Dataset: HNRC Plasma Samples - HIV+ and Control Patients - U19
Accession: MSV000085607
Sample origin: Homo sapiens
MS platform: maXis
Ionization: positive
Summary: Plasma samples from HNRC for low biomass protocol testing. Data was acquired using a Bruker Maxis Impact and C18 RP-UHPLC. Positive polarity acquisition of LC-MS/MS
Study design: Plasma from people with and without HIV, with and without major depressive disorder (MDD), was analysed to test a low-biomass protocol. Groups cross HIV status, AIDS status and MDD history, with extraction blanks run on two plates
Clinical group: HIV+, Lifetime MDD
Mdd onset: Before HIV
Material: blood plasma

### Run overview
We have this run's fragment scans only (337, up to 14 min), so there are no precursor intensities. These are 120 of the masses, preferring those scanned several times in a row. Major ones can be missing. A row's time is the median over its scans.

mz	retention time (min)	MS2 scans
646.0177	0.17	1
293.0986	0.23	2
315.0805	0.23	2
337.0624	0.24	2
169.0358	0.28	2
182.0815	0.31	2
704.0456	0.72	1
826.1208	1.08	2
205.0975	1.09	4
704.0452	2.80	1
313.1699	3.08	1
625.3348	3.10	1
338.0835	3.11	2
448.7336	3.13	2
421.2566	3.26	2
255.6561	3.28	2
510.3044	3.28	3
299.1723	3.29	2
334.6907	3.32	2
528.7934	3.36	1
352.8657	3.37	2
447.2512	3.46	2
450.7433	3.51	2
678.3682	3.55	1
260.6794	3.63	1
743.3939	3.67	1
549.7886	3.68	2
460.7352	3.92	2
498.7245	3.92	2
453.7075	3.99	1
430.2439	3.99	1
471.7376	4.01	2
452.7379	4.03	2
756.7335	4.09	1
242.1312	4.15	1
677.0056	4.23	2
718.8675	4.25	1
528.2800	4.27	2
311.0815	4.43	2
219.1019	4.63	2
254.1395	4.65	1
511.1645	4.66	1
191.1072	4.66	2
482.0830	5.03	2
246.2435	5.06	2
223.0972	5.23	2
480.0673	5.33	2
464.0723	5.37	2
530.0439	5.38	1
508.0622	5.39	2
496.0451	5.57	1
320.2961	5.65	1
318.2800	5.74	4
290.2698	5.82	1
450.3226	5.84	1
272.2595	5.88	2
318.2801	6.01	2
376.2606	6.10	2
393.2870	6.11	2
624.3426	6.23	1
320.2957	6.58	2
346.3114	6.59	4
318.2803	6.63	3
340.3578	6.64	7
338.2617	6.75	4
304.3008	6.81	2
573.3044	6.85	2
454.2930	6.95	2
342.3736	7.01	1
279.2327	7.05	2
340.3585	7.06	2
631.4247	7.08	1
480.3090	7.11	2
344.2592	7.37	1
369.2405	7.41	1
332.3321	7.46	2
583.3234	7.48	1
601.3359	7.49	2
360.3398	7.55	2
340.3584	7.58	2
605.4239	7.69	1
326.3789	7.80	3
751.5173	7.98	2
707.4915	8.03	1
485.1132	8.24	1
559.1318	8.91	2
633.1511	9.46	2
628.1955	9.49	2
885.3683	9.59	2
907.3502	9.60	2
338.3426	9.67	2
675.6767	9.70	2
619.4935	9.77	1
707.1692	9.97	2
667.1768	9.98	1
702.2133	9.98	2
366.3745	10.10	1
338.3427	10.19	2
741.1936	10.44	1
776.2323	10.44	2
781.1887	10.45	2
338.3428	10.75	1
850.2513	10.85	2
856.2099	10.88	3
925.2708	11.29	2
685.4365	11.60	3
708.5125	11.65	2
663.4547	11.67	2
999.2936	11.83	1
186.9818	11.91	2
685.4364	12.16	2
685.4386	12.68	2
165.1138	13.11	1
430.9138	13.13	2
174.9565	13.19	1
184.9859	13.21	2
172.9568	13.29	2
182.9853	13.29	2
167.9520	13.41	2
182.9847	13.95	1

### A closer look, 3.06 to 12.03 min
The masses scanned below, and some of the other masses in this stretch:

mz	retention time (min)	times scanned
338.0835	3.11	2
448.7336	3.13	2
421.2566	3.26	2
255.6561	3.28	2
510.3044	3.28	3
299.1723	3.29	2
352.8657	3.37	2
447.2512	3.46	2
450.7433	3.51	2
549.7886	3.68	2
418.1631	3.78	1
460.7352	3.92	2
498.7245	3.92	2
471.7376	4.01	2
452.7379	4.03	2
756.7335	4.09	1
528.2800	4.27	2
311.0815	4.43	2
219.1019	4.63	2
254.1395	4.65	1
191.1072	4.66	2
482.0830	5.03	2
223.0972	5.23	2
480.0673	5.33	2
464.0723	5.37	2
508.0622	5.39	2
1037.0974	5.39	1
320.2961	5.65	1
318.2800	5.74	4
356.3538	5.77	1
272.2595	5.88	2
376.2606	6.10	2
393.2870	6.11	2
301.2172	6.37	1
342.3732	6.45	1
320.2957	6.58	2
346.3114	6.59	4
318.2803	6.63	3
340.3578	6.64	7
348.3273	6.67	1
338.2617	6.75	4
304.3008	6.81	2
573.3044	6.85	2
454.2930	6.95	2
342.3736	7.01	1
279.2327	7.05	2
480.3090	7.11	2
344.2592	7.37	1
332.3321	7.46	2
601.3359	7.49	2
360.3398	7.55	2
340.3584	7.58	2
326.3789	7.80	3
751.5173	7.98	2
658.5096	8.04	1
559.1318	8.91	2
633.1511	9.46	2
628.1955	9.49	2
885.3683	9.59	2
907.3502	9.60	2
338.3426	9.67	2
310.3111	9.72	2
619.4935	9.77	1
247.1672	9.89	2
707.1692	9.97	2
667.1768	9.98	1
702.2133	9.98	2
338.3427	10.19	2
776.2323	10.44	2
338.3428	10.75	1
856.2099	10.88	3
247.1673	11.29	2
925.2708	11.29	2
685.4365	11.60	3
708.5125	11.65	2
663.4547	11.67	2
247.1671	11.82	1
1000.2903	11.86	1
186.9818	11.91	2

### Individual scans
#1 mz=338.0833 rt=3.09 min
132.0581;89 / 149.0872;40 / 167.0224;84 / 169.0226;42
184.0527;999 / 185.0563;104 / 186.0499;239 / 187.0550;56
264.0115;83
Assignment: Ion formula probably C13H21ClNO5S+. Confidence 0.51.
Peaks:
  132.0581: C6H11ClN+
  184.0527: C9H11ClNO+
  186.0499: C12H10S+•

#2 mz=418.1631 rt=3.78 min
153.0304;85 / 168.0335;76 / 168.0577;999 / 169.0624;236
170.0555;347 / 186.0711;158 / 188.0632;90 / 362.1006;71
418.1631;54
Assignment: [M+H]+ of C19H28ClNO7; probably CC(NC(C)(C)C)C(OC1OC(C(=O)O)C(O)C(O)C1O)c1cccc(Cl)c1 or a near isomer. Confidence 0.74.
Peaks:
  153.0304: C5H10ClO3+
  168.0577: C9H11ClN+
  362.1006: C15H21ClNO7+ (C4H8 lost)
  418.1631: C19H29ClNO7+ precursor

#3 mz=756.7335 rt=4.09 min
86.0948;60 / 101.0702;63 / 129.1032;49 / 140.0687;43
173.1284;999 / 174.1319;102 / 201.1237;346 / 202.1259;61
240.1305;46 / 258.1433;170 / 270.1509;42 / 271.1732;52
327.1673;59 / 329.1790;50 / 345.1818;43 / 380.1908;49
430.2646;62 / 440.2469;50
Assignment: Small ions: 173.1284 C8H17N2O2+, 101.0702 C4H9N2O+.

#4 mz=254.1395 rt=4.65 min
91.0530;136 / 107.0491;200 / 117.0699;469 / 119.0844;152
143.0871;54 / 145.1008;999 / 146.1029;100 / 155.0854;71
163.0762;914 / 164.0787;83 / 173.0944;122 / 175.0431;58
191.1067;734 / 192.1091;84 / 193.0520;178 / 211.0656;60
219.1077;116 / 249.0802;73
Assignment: Mass differences fit C3H9NO2 to 163.0762. Small ions: 145.1008 C11H13+, 117.0699 C9H9+, 107.0491 C7H7O+.

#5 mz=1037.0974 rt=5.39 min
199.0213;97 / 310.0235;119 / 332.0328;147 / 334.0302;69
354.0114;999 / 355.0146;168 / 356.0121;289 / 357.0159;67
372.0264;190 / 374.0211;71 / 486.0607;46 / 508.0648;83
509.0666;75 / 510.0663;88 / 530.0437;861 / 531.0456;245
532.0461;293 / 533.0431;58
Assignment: C40H34Cl2F6N2NaO18+; most likely C20H17ClF3NO9 as [2M+Na]+. No structure assigned. This ion alone may not settle the call. Confidence 0.82.

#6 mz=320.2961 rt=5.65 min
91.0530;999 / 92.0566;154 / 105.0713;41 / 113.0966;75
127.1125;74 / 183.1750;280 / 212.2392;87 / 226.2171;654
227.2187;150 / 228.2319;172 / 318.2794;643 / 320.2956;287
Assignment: Ion formula probably C21H38NO+.

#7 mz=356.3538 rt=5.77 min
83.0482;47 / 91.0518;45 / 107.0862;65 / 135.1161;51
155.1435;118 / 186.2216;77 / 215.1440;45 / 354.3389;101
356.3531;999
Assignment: C22H46NO2+; most likely C22H45NO2 as [M+H]+. No structure assigned. Confidence 0.70.
Peaks:
  83.0482: C5H7O+
  107.0862: C8H11+
  135.1161: C10H15+
  155.1435: C10H19O+
  186.2216: C12H28N+
  356.3531: C22H46NO2+ precursor

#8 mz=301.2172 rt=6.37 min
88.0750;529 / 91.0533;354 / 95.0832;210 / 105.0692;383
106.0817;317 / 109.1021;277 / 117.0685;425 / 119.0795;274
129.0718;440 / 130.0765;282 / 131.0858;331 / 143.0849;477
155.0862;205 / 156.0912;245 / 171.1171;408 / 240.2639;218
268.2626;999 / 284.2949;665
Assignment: Ion formula probably C20H29O2+. Some main peaks are unassigned, so the spectrum may be mixed.

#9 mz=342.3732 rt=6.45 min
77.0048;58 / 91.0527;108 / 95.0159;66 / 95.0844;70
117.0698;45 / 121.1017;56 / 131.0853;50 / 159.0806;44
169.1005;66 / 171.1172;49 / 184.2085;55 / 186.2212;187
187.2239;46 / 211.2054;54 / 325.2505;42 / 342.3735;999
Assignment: Small ions: 131.0853 C10H11+, 121.1017 C9H13+, 117.0698 C9H9+.

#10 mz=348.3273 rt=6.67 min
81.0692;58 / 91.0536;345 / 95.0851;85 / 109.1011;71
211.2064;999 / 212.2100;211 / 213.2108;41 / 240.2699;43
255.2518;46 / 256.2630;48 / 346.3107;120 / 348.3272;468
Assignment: C23H42NO+; most likely C23H42NO as [M]+. No structure assigned. Confidence 0.83. Likely class: Benzene and substituted derivatives.
Peaks:
  81.0692: C6H9+
  91.0536: C7H7+
  95.0851: C7H11+
  109.1011: C8H13+
  211.2064: C14H27O+
  256.2630: C16H34NO+ (C7H8 lost)
  348.3272: C23H42NO+ precursor
Ranked candidates for C23H42NO [M]+:
  CCCCCCCCCCCCC(O)C[N+](C)(C)Cc1ccccc1 (in silico), p=0.14
  CCCCCCCCCCCC(O)CC[N+](C)(C)Cc1ccccc1 (in silico), p=0.04
  other, p=0.82

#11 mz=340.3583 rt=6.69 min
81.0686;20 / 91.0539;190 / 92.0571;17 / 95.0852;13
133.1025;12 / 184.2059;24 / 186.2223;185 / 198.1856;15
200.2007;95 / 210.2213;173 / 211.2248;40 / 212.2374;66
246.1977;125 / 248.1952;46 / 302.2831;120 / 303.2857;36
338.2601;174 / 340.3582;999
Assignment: The ion is C22H46NO+.

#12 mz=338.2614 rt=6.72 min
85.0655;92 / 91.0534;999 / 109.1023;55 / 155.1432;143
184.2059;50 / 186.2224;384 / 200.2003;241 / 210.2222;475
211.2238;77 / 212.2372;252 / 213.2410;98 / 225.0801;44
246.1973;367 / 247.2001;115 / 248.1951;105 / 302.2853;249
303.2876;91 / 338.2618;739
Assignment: Small ions: 91.0534 C7H7+, 85.0655 C5H9O+. Often a marker: 91.0534 (benzyl or tropylium); isomers are possible.

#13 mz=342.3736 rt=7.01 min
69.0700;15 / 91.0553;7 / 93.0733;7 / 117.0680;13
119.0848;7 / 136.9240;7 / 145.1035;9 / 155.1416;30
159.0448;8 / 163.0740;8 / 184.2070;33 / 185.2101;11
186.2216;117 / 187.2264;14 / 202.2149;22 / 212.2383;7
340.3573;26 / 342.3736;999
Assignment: C22H48NO+; most likely C22H48NO as [M]+. No structure assigned.

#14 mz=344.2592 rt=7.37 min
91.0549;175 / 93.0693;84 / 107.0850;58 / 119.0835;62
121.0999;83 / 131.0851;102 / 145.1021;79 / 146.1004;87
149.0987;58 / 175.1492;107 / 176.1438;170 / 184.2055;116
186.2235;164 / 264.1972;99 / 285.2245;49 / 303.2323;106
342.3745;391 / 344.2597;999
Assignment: Ion formula probably C22H34NO2+.

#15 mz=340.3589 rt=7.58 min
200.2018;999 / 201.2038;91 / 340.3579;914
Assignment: The ion is C22H46NO+. A better scan would help confirm this.

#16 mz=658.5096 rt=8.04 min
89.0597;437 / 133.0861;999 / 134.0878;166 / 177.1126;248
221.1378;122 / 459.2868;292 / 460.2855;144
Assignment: C33H72NO11+; most likely C33H68O11 as [M+NH4]+. No structure assigned. Confidence 0.76.
Peaks:
  89.0597: C4H9O2+
  133.0861: C6H13O3+
  177.1126: C8H17O4+
  221.1378: C10H21O5+
Ranked candidates for C33H68O11 [M+NH4]+:
  C13-Alcohol-10-ethoxylate, CCCCCCCCCCCCCOCCOCCOCCOCCOCCOCCOCCOCCOCCOCCO, p=0.23
  CCCCCCCCCCCC(C)OCCOCCOCCOCCOCCOCCOCCOCCOCCOCCO, p=0.20
  CC(C)CCCCCCCCCCOCCOCCOCCOCCOCCOCCOCCOCCOCCOCCO, p=0.05
  other, p=0.52

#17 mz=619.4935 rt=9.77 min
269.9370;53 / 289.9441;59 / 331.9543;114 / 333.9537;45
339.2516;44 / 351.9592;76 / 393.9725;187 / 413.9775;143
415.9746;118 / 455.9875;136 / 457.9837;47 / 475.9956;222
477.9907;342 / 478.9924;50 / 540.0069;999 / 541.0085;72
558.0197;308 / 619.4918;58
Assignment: Ion formula probably C36H68NaO6+. This ion alone may not settle the call. Some main peaks are unassigned, so the spectrum may be mixed.

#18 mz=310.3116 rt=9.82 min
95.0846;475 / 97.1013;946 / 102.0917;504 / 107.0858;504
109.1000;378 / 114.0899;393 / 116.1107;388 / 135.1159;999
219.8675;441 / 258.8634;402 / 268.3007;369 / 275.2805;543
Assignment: C20H40NO+; most likely C20H39NO as [M+H]+. No structure assigned. Confidence 0.75.
Peaks:
  95.0846: C7H11+
  97.1013: C7H13+
  102.0917: C5H12NO+
  107.0858: C8H11+
  109.1000: C8H13+
  135.1159: C10H15+
  268.3007: C18H38N+ (C2H2O lost)

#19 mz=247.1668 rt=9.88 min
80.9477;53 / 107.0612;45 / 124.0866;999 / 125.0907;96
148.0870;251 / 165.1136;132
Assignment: Ion formula probably C12H19N6+. Confidence 0.74.
Peaks:
  107.0612: C6H7N2+
  124.0866: C6H10N3+
  148.0870: C8H10N3+ (C4H9N3 lost)
  165.1136: C8H13N4+ (C4H6N2 lost)

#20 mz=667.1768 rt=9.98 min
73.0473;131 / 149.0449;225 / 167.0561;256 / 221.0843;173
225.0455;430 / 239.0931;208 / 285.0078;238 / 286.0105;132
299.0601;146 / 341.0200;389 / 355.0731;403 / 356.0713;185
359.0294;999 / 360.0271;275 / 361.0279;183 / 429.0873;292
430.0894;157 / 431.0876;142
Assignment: Likely siloxane background ion. Confidence 0.95.

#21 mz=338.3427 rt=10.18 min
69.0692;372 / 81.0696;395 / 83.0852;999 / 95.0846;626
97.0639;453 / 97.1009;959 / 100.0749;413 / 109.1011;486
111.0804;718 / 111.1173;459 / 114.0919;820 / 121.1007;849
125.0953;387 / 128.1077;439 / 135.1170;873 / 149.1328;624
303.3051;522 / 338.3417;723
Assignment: C22H44NO+; most likely C22H43NO as [M+H]+. No structure assigned. Confidence 0.96. Likely class: Fatty Acyls.
Peaks:
  69.0692: C5H9+
  81.0696: C6H9+
  83.0852: C6H11+
  95.0846: C7H11+
  97.0639: C6H9O+
  97.1009: C7H13+
  100.0749: C5H10NO+
  109.1011: C8H13+
  111.0804: C7H11O+
  111.1173: C8H15+
  114.0919: C6H12NO+
  121.1007: C9H13+
  125.0953: C8H13O+
  128.1077: C7H14NO+
  135.1170: C10H15+
  149.1328: C11H17+
  303.3051: C22H39+ (H2O + NH3 lost)
  338.3417: C22H44NO+ precursor

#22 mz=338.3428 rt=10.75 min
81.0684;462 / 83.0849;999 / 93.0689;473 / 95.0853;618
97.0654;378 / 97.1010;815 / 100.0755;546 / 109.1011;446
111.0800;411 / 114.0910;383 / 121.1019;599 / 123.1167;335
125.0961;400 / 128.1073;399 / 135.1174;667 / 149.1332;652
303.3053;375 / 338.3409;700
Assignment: C22H44NO+; most likely C22H43NO as [M+H]+. No structure assigned. Confidence 0.96.
Peaks:
  83.0849: C6H11+
  93.0689: C7H9+
  95.0853: C7H11+
  97.0654: C6H9O+
  97.1010: C7H13+
  100.0755: C5H10NO+
  109.1011: C8H13+
  111.0800: C7H11O+
  114.0910: C6H12NO+
  121.1019: C9H13+
  123.1167: C9H15+
  125.0961: C8H13O+
  128.1073: C7H14NO+
  135.1174: C10H15+
  149.1332: C11H17+
  303.3053: C22H39+ (H2O + NH3 lost)
  338.3409: C22H44NO+ precursor

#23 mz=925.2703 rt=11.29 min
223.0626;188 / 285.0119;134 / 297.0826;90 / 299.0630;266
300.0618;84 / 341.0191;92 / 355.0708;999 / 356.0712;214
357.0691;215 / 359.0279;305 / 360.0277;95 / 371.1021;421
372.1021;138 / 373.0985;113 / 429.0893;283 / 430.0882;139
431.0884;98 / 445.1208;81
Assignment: Likely siloxane background ion. Confidence 0.95.

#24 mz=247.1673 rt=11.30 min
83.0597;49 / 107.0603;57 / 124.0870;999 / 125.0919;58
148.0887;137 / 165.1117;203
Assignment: Ion formula probably C12H19N6+. Confidence 0.74.
Peaks:
  83.0597: C4H7N2+
  107.0603: C6H7N2+
  124.0870: C6H10N3+

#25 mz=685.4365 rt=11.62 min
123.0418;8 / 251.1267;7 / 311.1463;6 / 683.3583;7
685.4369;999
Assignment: Ion formula probably C42H63NaO4P+. This ion alone may not settle the call.

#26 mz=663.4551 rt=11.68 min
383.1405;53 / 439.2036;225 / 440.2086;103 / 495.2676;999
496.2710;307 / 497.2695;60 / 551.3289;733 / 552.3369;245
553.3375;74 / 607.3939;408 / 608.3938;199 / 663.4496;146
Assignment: Level 2: Tris(2,4-di-tert-butylphenyl)phosphate | C42H63O4P | [M+H]+ | CC(C)(C)c1ccc(OP(=O)(Oc2ccc(C(C)(C)C)cc2C(C)(C)C)Oc2ccc(C(C)(C)C)cc2C(C)(C)C)c(C(C)(C)C)c1.
Peaks:
  383.1405: C22H24O4P+
  439.2036: C26H32O4P+
  495.2676: C30H40O4P+
  551.3289: C34H48O4P+
  552.3369: C34H49O4P+•
  663.4496: C42H64O4P+ precursor

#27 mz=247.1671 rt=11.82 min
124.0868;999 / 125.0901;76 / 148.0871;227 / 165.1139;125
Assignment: Ion formula probably C12H19N6+. Confidence 0.74.
Peaks:
  124.0868: C6H10N3+
  148.0871: C8H10N3+ (C4H9N3 lost)
  165.1139: C8H13N4+ (C4H6N2 lost)

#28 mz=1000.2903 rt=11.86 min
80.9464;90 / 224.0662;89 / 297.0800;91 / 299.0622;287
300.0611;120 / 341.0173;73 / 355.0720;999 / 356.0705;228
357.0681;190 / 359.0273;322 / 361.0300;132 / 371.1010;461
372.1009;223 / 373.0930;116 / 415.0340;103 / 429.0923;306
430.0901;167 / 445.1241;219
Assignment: Likely siloxane background ion. Confidence 0.95.

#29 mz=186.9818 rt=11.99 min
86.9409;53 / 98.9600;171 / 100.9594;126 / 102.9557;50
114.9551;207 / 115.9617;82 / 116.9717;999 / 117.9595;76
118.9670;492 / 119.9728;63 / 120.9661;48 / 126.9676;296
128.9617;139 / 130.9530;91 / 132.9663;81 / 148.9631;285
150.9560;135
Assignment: Likely inorganic or metal-containing ion. Confidence 0.80.

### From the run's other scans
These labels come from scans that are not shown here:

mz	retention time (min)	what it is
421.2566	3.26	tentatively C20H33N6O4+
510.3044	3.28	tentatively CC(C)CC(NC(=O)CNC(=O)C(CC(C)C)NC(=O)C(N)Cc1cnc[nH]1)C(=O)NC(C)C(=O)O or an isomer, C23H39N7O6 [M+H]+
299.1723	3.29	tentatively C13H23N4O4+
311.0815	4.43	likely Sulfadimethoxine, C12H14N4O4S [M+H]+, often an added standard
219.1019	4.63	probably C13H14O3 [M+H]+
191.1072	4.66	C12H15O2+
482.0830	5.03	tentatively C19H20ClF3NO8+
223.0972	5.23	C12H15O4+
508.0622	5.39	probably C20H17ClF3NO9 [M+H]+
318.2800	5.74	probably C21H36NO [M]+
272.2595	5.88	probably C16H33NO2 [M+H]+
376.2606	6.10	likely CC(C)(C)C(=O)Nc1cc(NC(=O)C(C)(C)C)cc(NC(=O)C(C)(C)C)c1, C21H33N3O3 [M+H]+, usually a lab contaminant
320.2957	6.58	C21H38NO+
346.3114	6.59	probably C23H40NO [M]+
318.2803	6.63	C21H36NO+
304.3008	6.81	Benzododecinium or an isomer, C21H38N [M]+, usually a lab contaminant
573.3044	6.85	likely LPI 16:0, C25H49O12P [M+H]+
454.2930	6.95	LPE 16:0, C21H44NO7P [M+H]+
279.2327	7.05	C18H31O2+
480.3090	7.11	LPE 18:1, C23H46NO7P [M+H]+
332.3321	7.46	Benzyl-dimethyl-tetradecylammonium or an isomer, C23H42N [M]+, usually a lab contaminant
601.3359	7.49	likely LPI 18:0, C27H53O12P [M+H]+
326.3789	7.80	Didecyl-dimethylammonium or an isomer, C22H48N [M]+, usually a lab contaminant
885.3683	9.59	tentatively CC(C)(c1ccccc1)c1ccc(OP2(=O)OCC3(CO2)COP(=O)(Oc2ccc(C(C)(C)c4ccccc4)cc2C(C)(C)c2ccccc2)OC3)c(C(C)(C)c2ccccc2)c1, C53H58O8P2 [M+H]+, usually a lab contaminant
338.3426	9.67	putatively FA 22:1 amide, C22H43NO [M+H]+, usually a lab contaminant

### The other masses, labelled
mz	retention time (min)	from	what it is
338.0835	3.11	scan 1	tentatively C13H21ClNO5S+
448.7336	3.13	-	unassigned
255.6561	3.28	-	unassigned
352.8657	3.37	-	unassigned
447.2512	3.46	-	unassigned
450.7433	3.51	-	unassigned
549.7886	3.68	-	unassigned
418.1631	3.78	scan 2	likely CC(NC(C)(C)C)C(OC1OC(C(=O)O)C(O)C(O)C1O)c1cccc(Cl)c1 or an isomer, C19H28ClNO7 [M+H]+
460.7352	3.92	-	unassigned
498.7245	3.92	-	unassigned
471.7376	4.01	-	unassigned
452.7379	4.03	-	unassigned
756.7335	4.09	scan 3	unassigned
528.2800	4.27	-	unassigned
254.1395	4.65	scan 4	unassigned
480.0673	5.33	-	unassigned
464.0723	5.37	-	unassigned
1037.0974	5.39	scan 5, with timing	probably [2M+Na]+ of the molecule that gives 508.0622 (C20H17ClF3NO9)
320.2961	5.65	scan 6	tentatively C21H38NO+
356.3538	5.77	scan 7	probably C22H45NO2 [M+H]+
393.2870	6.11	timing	probably [M+NH4]+ of the molecule that gives 376.2606 (C21H33N3O3), usually a lab contaminant
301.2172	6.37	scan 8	tentatively C20H29O2+ (the spectrum may be mixed)
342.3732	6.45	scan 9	unassigned
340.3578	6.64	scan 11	probably C22H46NO+
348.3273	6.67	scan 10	probably C23H42NO [M]+
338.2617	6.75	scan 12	unassigned
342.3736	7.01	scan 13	probably C22H48NO [M]+
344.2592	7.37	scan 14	tentatively C22H34NO2+
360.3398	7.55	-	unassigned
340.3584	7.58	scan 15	probably C22H46NO+
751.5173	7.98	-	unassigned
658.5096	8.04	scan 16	probably C33H68O11 [M+NH4]+
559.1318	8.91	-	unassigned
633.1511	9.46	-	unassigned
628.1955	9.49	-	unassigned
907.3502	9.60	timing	probably [M+Na]+ of the molecule that gives 885.3683 (C53H58O8P2), usually a lab contaminant
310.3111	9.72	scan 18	probably C20H39NO [M+H]+
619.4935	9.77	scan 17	tentatively C36H68NaO6+ (the spectrum may be mixed)
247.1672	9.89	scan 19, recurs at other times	tentatively C12H19N6+ (perhaps background, or a peak's tail)
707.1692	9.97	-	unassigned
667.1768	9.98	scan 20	probably a siloxane background ion
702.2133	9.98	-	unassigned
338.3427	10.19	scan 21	probably C22H43NO [M+H]+
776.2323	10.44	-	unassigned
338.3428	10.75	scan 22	probably C22H43NO [M+H]+
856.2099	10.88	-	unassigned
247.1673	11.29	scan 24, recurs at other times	tentatively C12H19N6+ (perhaps background, or a peak's tail)
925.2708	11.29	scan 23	probably a siloxane background ion
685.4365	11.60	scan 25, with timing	probably [M+Na]+ of the molecule that gives 663.4547 (putatively Tris(2,4-di-tert-butylphenyl)phosphate), usually a lab contaminant
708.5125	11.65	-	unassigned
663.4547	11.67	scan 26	putatively Tris(2,4-di-tert-butylphenyl)phosphate, C42H63O4P [M+H]+, usually a lab contaminant
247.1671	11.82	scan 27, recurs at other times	tentatively C12H19N6+ (perhaps background, or a peak's tail)
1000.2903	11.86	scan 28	probably a siloxane background ion
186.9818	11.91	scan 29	probably an inorganic or metal-containing ion

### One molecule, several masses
- At 5.39 min, 2 masses probably come from one molecule, C20H17ClF3NO9: 508.0622 [M+H]+ and 1037.0974 [2M+Na]+.
- At 6.10 min, 2 masses probably come from one molecule, likely CC(C)(C)C(=O)Nc1cc(NC(=O)C(C)(C)C)cc(NC(=O)C(C)(C)C)c1 (C21H33N3O3), usually a lab contaminant: 376.2606 [M+H]+ and 393.2870 [M+NH4]+.
- At 9.59 min, 2 masses probably come from one molecule, tentatively CC(C)(c1ccccc1)c1ccc(OP2(=O)OCC3(CO2)COP(=O)(Oc2ccc(C(C)(C)c4ccccc4)cc2C(C)(C)c2ccccc2)OC3)c(C(C)(C)c2ccccc2)c1 (C53H58O8P2), usually a lab contaminant: 885.3683 [M+H]+ and 907.3502 [M+Na]+.
- At 11.67 min, 2 masses probably come from one molecule, putatively Tris(2,4-di-tert-butylphenyl)phosphate (C42H63O4P), usually a lab contaminant: 663.4547 [M+H]+ and 685.4365 [M+Na]+.